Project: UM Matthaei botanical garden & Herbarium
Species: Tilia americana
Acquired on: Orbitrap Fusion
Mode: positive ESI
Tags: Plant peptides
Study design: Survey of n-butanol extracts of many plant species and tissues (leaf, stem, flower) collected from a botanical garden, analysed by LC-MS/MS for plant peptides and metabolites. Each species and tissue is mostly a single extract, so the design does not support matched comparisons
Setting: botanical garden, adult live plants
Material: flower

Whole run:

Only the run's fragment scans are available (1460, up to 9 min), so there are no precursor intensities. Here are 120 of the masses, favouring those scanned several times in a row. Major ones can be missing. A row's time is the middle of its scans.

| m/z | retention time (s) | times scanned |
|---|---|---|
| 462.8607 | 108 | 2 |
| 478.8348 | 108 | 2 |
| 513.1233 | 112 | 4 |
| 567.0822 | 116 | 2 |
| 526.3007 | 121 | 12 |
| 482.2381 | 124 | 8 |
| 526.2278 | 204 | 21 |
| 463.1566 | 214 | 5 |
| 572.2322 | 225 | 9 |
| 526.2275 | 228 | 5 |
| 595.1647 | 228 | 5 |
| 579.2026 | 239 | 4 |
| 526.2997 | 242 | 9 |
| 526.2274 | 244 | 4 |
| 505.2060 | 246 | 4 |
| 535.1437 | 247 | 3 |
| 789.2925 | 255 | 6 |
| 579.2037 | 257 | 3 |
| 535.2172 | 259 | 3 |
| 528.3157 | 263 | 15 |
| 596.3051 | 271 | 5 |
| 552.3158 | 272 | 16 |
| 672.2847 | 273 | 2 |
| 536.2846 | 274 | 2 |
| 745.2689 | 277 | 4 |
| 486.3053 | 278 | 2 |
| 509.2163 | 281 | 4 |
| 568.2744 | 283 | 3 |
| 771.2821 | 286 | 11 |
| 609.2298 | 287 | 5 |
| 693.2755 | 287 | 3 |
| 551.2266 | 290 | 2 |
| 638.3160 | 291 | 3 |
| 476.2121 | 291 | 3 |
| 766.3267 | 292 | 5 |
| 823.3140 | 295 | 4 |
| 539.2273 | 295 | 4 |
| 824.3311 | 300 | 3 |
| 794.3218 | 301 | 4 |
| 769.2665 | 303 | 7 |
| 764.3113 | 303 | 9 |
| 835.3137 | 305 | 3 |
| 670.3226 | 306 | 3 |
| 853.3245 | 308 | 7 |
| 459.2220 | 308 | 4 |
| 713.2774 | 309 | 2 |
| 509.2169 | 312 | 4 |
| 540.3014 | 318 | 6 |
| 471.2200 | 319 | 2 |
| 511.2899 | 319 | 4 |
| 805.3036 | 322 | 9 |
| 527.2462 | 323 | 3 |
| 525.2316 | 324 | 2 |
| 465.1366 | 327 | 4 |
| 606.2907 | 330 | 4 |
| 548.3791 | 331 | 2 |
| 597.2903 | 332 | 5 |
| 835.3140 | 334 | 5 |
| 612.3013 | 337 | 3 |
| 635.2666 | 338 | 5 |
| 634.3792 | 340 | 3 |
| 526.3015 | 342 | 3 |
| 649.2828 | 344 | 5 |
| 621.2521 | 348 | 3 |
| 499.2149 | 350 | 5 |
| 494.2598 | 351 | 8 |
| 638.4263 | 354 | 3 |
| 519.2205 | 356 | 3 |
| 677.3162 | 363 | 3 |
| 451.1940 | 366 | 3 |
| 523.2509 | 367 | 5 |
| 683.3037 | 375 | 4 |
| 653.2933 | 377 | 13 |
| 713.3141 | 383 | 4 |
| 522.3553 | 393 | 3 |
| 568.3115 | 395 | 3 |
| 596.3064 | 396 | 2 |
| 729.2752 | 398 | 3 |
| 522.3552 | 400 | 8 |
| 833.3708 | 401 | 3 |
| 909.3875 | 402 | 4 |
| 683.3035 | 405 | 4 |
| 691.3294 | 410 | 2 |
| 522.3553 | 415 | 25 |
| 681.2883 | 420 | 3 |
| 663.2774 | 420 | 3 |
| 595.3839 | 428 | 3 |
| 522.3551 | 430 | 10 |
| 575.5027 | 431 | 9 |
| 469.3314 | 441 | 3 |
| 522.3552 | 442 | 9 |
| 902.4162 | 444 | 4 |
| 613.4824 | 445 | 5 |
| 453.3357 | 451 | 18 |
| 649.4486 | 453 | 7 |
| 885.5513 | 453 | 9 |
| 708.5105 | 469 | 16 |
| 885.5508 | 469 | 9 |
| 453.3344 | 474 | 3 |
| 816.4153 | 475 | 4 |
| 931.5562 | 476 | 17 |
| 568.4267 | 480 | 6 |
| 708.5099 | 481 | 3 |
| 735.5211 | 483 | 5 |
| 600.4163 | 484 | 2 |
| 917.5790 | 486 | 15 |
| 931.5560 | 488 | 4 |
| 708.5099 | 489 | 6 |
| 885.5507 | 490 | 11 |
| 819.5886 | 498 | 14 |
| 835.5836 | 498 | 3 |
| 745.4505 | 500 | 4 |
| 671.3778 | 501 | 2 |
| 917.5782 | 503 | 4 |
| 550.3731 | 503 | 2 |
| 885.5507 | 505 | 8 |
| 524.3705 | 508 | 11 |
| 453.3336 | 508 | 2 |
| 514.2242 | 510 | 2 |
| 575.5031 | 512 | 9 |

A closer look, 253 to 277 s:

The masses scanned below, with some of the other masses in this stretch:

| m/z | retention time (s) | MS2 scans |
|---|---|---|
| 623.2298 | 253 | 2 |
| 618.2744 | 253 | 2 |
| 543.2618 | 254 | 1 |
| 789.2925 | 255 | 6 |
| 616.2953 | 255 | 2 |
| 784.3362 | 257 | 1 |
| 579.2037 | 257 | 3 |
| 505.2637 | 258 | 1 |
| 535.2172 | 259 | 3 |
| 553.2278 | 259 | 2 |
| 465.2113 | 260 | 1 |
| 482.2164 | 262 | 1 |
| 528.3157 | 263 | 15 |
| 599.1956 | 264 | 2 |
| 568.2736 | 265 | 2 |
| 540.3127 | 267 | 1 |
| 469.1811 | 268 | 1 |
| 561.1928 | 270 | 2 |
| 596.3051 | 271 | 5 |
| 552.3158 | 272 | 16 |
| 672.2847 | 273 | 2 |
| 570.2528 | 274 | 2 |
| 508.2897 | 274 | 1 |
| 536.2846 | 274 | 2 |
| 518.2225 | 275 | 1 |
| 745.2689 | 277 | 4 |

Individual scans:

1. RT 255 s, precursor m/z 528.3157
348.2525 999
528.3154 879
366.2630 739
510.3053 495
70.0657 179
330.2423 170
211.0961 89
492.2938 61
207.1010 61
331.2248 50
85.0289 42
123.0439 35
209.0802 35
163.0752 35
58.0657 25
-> Tentative composition C27H46NO9+.
Annotated peaks: 70.0657 = C4H8N+; 85.0289 = C4H5O2+; 207.1010 = C12H15O3+; 211.0961 = C11H15O4+; 330.2423 = C21H32NO2+; 348.2525 = C21H34NO3+; 366.2630 = C21H36NO4+; 492.2938 = C27H42NO7+ (2 H2O lost); 510.3053 = C27H44NO8+ (H2O lost); 528.3154 = C27H46NO9+ precursor

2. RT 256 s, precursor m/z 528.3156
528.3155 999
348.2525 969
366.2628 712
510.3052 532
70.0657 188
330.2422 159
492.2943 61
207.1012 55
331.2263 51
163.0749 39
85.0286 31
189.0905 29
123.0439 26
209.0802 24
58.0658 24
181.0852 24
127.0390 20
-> Tentative composition C27H46NO9+.
Annotated peaks: 70.0657 = C4H8N+; 163.0749 = C10H11O2+; 207.1012 = C12H15O3+; 330.2422 = C21H32NO2+; 331.2263 = C21H31O3+; 348.2525 = C21H34NO3+; 366.2628 = C21H36NO4+; 492.2943 = C27H42NO7+ (2 H2O lost); 510.3052 = C27H44NO8+ (H2O lost); 528.3155 = C27H46NO9+ precursor

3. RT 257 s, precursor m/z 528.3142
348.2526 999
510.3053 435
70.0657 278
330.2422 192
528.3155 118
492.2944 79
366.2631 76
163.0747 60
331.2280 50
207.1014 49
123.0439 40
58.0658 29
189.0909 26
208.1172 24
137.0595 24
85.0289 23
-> Tentative composition C27H46NO9+.
Annotated peaks: 70.0657 = C4H8N+; 163.0747 = C10H11O2+; 207.1014 = C12H15O3+; 330.2422 = C21H32NO2+; 331.2280 = C21H31O3+; 348.2526 = C21H34NO3+; 366.2631 = C21H36NO4+; 492.2944 = C27H42NO7+ (2 H2O lost); 510.3053 = C27H44NO8+ (H2O lost); 528.3155 = C27H46NO9+ precursor

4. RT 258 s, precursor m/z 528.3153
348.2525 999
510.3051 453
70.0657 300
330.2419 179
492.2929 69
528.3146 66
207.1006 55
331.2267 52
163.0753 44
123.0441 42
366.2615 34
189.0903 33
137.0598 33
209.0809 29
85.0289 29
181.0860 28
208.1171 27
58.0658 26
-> Tentative composition C27H46NO9+.
Annotated peaks: 70.0657 = C4H8N+; 123.0441 = C7H7O2+; 163.0753 = C10H11O2+; 330.2419 = C21H32NO2+; 331.2267 = C21H31O3+; 348.2525 = C21H34NO3+; 510.3051 = C27H44NO8+ (H2O lost); 528.3146 = C27H46NO9+ precursor

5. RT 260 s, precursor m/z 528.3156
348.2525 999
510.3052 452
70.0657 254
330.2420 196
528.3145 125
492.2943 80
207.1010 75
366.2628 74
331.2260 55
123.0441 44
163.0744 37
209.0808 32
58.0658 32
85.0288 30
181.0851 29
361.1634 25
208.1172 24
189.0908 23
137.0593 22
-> Tentative composition C27H46NO9+.
Annotated peaks: 70.0657 = C4H8N+; 123.0441 = C7H7O2+; 207.1010 = C12H15O3+; 330.2420 = C21H32NO2+; 331.2260 = C21H31O3+; 348.2525 = C21H34NO3+; 366.2628 = C21H36NO4+; 492.2943 = C27H42NO7+ (2 H2O lost); 510.3052 = C27H44NO8+ (H2O lost); 528.3145 = C27H46NO9+ precursor

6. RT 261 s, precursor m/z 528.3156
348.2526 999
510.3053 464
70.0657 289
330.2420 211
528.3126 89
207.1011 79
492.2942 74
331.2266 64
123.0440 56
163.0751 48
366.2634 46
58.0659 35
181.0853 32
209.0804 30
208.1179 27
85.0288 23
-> Tentative composition C27H46NO9+.
Annotated peaks: 70.0657 = C4H8N+; 123.0440 = C7H7O2+; 163.0751 = C10H11O2+; 207.1011 = C12H15O3+; 330.2420 = C21H32NO2+; 331.2266 = C21H31O3+; 348.2526 = C21H34NO3+; 366.2634 = C21H36NO4+; 492.2942 = C27H42NO7+ (2 H2O lost); 510.3053 = C27H44NO8+ (H2O lost); 528.3126 = C27H46NO9+ precursor

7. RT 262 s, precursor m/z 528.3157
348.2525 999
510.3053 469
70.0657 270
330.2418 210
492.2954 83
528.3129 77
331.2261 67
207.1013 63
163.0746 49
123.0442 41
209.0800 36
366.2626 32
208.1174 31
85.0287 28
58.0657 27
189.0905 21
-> Tentative composition C27H46NO9+.
Annotated peaks: 70.0657 = C4H8N+; 123.0442 = C7H7O2+; 163.0746 = C10H11O2+; 207.1013 = C12H15O3+; 330.2418 = C21H32NO2+; 331.2261 = C21H31O3+; 348.2525 = C21H34NO3+; 492.2954 = C27H42NO7+ (2 H2O lost); 510.3053 = C27H44NO8+ (H2O lost); 528.3129 = C27H46NO9+ precursor

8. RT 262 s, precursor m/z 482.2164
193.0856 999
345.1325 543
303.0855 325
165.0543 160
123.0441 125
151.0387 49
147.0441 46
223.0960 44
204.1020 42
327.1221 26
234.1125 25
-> Tentative composition C27H32NO7+.
Annotated peaks: 123.0441 = C7H7O2+; 147.0441 = C9H7O2+; 151.0387 = C8H7O3+; 165.0543 = C9H9O3+; 193.0856 = C11H13O3+; 204.1020 = C12H14NO2+; 223.0960 = C12H15O4+; 303.0855 = C16H15O6+; 345.1325 = C19H21O6+

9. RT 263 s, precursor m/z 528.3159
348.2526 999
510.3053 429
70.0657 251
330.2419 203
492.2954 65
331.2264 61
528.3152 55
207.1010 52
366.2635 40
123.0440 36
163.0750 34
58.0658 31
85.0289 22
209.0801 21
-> Tentative composition C27H46NO9+.
Annotated peaks: 70.0657 = C4H8N+; 207.1010 = C12H15O3+; 330.2419 = C21H32NO2+; 331.2264 = C21H31O3+; 348.2526 = C21H34NO3+; 492.2954 = C27H42NO7+ (2 H2O lost); 510.3053 = C27H44NO8+ (H2O lost); 528.3152 = C27H46NO9+ precursor

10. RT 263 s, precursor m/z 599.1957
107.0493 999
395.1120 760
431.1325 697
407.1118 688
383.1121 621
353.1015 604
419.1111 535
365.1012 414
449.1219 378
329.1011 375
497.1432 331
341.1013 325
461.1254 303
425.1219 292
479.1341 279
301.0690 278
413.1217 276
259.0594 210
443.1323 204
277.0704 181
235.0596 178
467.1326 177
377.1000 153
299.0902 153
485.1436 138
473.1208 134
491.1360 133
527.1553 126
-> Tentatively Phloretin + C-Hex, C-Hex, O=C(CCc1ccc(O)cc1)c1c(O)c(C2OC(CO)C(O)C(O)C2O)c(O)c(C2OC(CO)C(O)C(O)C2O)c1O (C27H34O15, [M+H]+). Likely class: Linear 1,3-diarylpropanoids.
Annotated peaks: 107.0493 = C7H7O+; 235.0596 = C12H11O5+; 259.0594 = C14H11O5+; 277.0704 = C14H13O6+; 299.0902 = C17H15O5+; 329.1011 = C18H17O6+; 341.1013 = C19H17O6+; 419.1111 = C24H19O7+; 431.1325 = C22H23O9+; 449.1219 = C25H21O8+; 467.1326 = C25H23O9+; 479.1341 = C26H23O9+; 485.1436 = C25H25O10+; 497.1432 = C26H25O10+; 527.1553 = C27H27O11+
Candidates for C27H34O15 [M+H]+, with the chance of each: Phloretin + C-Hex, C-Hex, O=C(CCc1ccc(O)cc1)c1c(O)c(C2OC(CO)C(O)C(O)C2O)c(O)c(C2OC(CO)C(O)C(O)C2O)c1O (52%); O=C(CCc1cc(C2OC(CO)C(O)C(O)C2O)c(O)c(C2OC(CO)C(O)C(O)C2O)c1)c1c(O)cc(O)cc1O (3%); other (45%)

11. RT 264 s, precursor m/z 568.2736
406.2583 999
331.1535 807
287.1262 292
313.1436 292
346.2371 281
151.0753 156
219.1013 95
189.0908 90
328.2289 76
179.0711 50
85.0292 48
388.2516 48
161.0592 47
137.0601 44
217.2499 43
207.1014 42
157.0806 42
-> Tentative composition C28H42NO11+.
Annotated peaks: 85.0292 = C4H5O2+; 137.0601 = C8H9O2+; 151.0753 = C9H11O2+; 161.0592 = C10H9O2+; 179.0711 = C10H11O3+; 189.0908 = C12H13O2+; 207.1014 = C12H15O3+; 219.1013 = C13H15O3+; 313.1436 = C19H21O4+; 328.2289 = C21H30NO2+; 331.1535 = C19H23O5+; 346.2371 = C21H32NO3+; 406.2583 = C23H36NO5+

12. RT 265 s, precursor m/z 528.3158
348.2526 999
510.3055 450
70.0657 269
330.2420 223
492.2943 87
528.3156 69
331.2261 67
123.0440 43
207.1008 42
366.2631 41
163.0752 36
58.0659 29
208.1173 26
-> Tentative composition C27H46NO9+.
Annotated peaks: 70.0657 = C4H8N+; 123.0440 = C7H7O2+; 207.1008 = C12H15O3+; 330.2420 = C21H32NO2+; 331.2261 = C21H31O3+; 348.2526 = C21H34NO3+; 366.2631 = C21H36NO4+; 492.2943 = C27H42NO7+ (2 H2O lost); 510.3055 = C27H44NO8+ (H2O lost); 528.3156 = C27H46NO9+ precursor

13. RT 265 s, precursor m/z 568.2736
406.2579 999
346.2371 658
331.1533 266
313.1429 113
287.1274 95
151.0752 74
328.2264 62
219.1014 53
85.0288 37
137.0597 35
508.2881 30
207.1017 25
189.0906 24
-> Tentative composition C28H42NO11+.
Annotated peaks: 151.0752 = C9H11O2+; 219.1014 = C13H15O3+; 287.1274 = C17H19O4+; 313.1429 = C19H21O4+; 328.2264 = C21H30NO2+; 331.1533 = C19H23O5+; 346.2371 = C21H32NO3+; 406.2579 = C23H36NO5+

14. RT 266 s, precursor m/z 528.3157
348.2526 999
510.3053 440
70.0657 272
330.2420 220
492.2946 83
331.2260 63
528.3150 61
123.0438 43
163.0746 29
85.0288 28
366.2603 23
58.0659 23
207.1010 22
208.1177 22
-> Tentative composition C27H46NO9+.
Annotated peaks: 70.0657 = C4H8N+; 123.0438 = C7H7O2+; 330.2420 = C21H32NO2+; 331.2260 = C21H31O3+; 348.2526 = C21H34NO3+; 492.2946 = C27H42NO7+ (2 H2O lost); 510.3053 = C27H44NO8+ (H2O lost); 528.3150 = C27H46NO9+ precursor

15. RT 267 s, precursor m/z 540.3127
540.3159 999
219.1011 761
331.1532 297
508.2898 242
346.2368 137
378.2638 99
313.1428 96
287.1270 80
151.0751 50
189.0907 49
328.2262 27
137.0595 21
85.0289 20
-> Tentative composition C28H46NO9+.
Annotated peaks: 151.0751 = C9H11O2+; 189.0907 = C12H13O2+; 219.1011 = C13H15O3+; 287.1270 = C17H19O4+; 346.2368 = C21H32NO3+; 378.2638 = C22H36NO4+; 508.2898 = C27H42NO8+ (CH4O lost); 540.3159 = C28H46NO9+ precursor

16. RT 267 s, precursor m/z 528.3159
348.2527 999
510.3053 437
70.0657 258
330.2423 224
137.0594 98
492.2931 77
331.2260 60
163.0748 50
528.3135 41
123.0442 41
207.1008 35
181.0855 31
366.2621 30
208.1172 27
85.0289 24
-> Tentative composition C27H46NO9+.
Annotated peaks: 70.0657 = C4H8N+; 123.0442 = C7H7O2+; 137.0594 = C8H9O2+; 163.0748 = C10H11O2+; 330.2423 = C21H32NO2+; 331.2260 = C21H31O3+; 348.2527 = C21H34NO3+; 510.3053 = C27H44NO8+ (H2O lost); 528.3135 = C27H46NO9+ precursor

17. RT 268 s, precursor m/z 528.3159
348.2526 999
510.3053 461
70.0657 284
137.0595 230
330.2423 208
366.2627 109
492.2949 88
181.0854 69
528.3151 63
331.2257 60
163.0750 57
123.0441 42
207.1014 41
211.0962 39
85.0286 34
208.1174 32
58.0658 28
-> Tentative composition C27H46NO9+.
Annotated peaks: 70.0657 = C4H8N+; 123.0441 = C7H7O2+; 137.0595 = C8H9O2+; 163.0750 = C10H11O2+; 181.0854 = C10H13O3+; 207.1014 = C12H15O3+; 330.2423 = C21H32NO2+; 331.2257 = C21H31O3+; 348.2526 = C21H34NO3+; 366.2627 = C21H36NO4+; 492.2949 = C27H42NO7+ (2 H2O lost); 510.3053 = C27H44NO8+ (H2O lost); 528.3151 = C27H46NO9+ precursor

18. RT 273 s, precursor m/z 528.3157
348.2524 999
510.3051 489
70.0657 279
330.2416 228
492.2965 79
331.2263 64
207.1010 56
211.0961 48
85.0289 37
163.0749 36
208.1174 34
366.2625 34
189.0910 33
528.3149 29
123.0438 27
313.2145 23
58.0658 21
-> Tentative composition C27H46NO9+.
Annotated peaks: 70.0657 = C4H8N+; 207.1010 = C12H15O3+; 211.0961 = C11H15O4+; 330.2416 = C21H32NO2+; 331.2263 = C21H31O3+; 348.2524 = C21H34NO3+; 492.2965 = C27H42NO7+ (2 H2O lost); 510.3051 = C27H44NO8+ (H2O lost); 528.3149 = C27H46NO9+ precursor

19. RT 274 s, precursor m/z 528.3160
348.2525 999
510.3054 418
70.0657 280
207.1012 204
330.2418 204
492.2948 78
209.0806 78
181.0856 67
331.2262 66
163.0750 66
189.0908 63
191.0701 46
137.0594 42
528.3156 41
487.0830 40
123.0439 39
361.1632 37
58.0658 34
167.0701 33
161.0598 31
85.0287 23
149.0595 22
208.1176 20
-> Tentative composition C27H46NO9+.
Annotated peaks: 70.0657 = C4H8N+; 137.0594 = C8H9O2+; 163.0750 = C10H11O2+; 181.0856 = C10H13O3+; 189.0908 = C12H13O2+; 191.0701 = C11H11O3+; 207.1012 = C12H15O3+; 209.0806 = C11H13O4+; 330.2418 = C21H32NO2+; 331.2262 = C21H31O3+; 348.2525 = C21H34NO3+; 492.2948 = C27H42NO7+ (2 H2O lost); 510.3054 = C27H44NO8+ (H2O lost); 528.3156 = C27H46NO9+ precursor

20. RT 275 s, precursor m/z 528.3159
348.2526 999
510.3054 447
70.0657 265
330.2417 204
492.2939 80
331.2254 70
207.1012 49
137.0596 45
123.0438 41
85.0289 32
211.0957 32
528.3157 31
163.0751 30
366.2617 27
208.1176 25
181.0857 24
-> Tentative composition C27H46NO9+.
Annotated peaks: 70.0657 = C4H8N+; 123.0438 = C7H7O2+; 137.0596 = C8H9O2+; 207.1012 = C12H15O3+; 330.2417 = C21H32NO2+; 331.2254 = C21H31O3+; 348.2526 = C21H34NO3+; 492.2939 = C27H42NO7+ (2 H2O lost); 510.3054 = C27H44NO8+ (H2O lost); 528.3157 = C27H46NO9+ precursor

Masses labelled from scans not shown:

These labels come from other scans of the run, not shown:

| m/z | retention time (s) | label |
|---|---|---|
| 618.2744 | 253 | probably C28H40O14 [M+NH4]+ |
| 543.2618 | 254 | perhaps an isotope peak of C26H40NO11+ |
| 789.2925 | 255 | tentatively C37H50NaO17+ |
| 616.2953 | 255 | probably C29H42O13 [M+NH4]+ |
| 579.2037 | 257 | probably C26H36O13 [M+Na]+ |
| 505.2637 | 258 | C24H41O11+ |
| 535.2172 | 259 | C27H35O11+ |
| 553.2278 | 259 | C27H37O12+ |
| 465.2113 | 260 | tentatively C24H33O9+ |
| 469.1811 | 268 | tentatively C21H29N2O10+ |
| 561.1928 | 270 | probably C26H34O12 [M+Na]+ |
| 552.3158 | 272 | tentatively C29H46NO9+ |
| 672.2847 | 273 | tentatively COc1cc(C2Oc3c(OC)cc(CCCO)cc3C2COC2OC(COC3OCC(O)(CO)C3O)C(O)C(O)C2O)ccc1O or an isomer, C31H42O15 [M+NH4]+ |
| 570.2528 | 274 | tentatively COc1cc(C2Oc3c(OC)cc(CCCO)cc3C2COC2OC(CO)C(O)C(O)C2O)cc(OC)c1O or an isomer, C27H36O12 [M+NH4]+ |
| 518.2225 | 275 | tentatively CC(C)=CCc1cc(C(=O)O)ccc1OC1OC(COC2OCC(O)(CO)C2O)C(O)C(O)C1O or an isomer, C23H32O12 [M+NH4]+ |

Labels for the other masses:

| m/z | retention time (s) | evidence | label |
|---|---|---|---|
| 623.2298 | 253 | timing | probably [M+Na]+ of the molecule that gives 618.2744 (C28H40O14) |
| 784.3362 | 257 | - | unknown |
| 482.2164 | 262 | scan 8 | tentatively C27H32NO7+ |
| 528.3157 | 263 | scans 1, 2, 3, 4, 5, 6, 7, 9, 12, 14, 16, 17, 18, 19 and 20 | tentatively C27H46NO9+ |
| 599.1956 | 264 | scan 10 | tentatively Phloretin + C-Hex, C-Hex, C27H34O15 [M+H]+ |
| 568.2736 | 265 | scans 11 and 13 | tentatively C28H42NO11+ |
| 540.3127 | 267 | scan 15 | tentatively C28H46NO9+ |
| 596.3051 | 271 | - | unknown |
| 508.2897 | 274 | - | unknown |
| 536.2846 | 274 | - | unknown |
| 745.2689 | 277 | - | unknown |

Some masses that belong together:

- At 253 s, 2 masses probably come from one molecule, C28H40O14: 618.2744 [M+NH4]+ and 623.2298 [M+Na]+.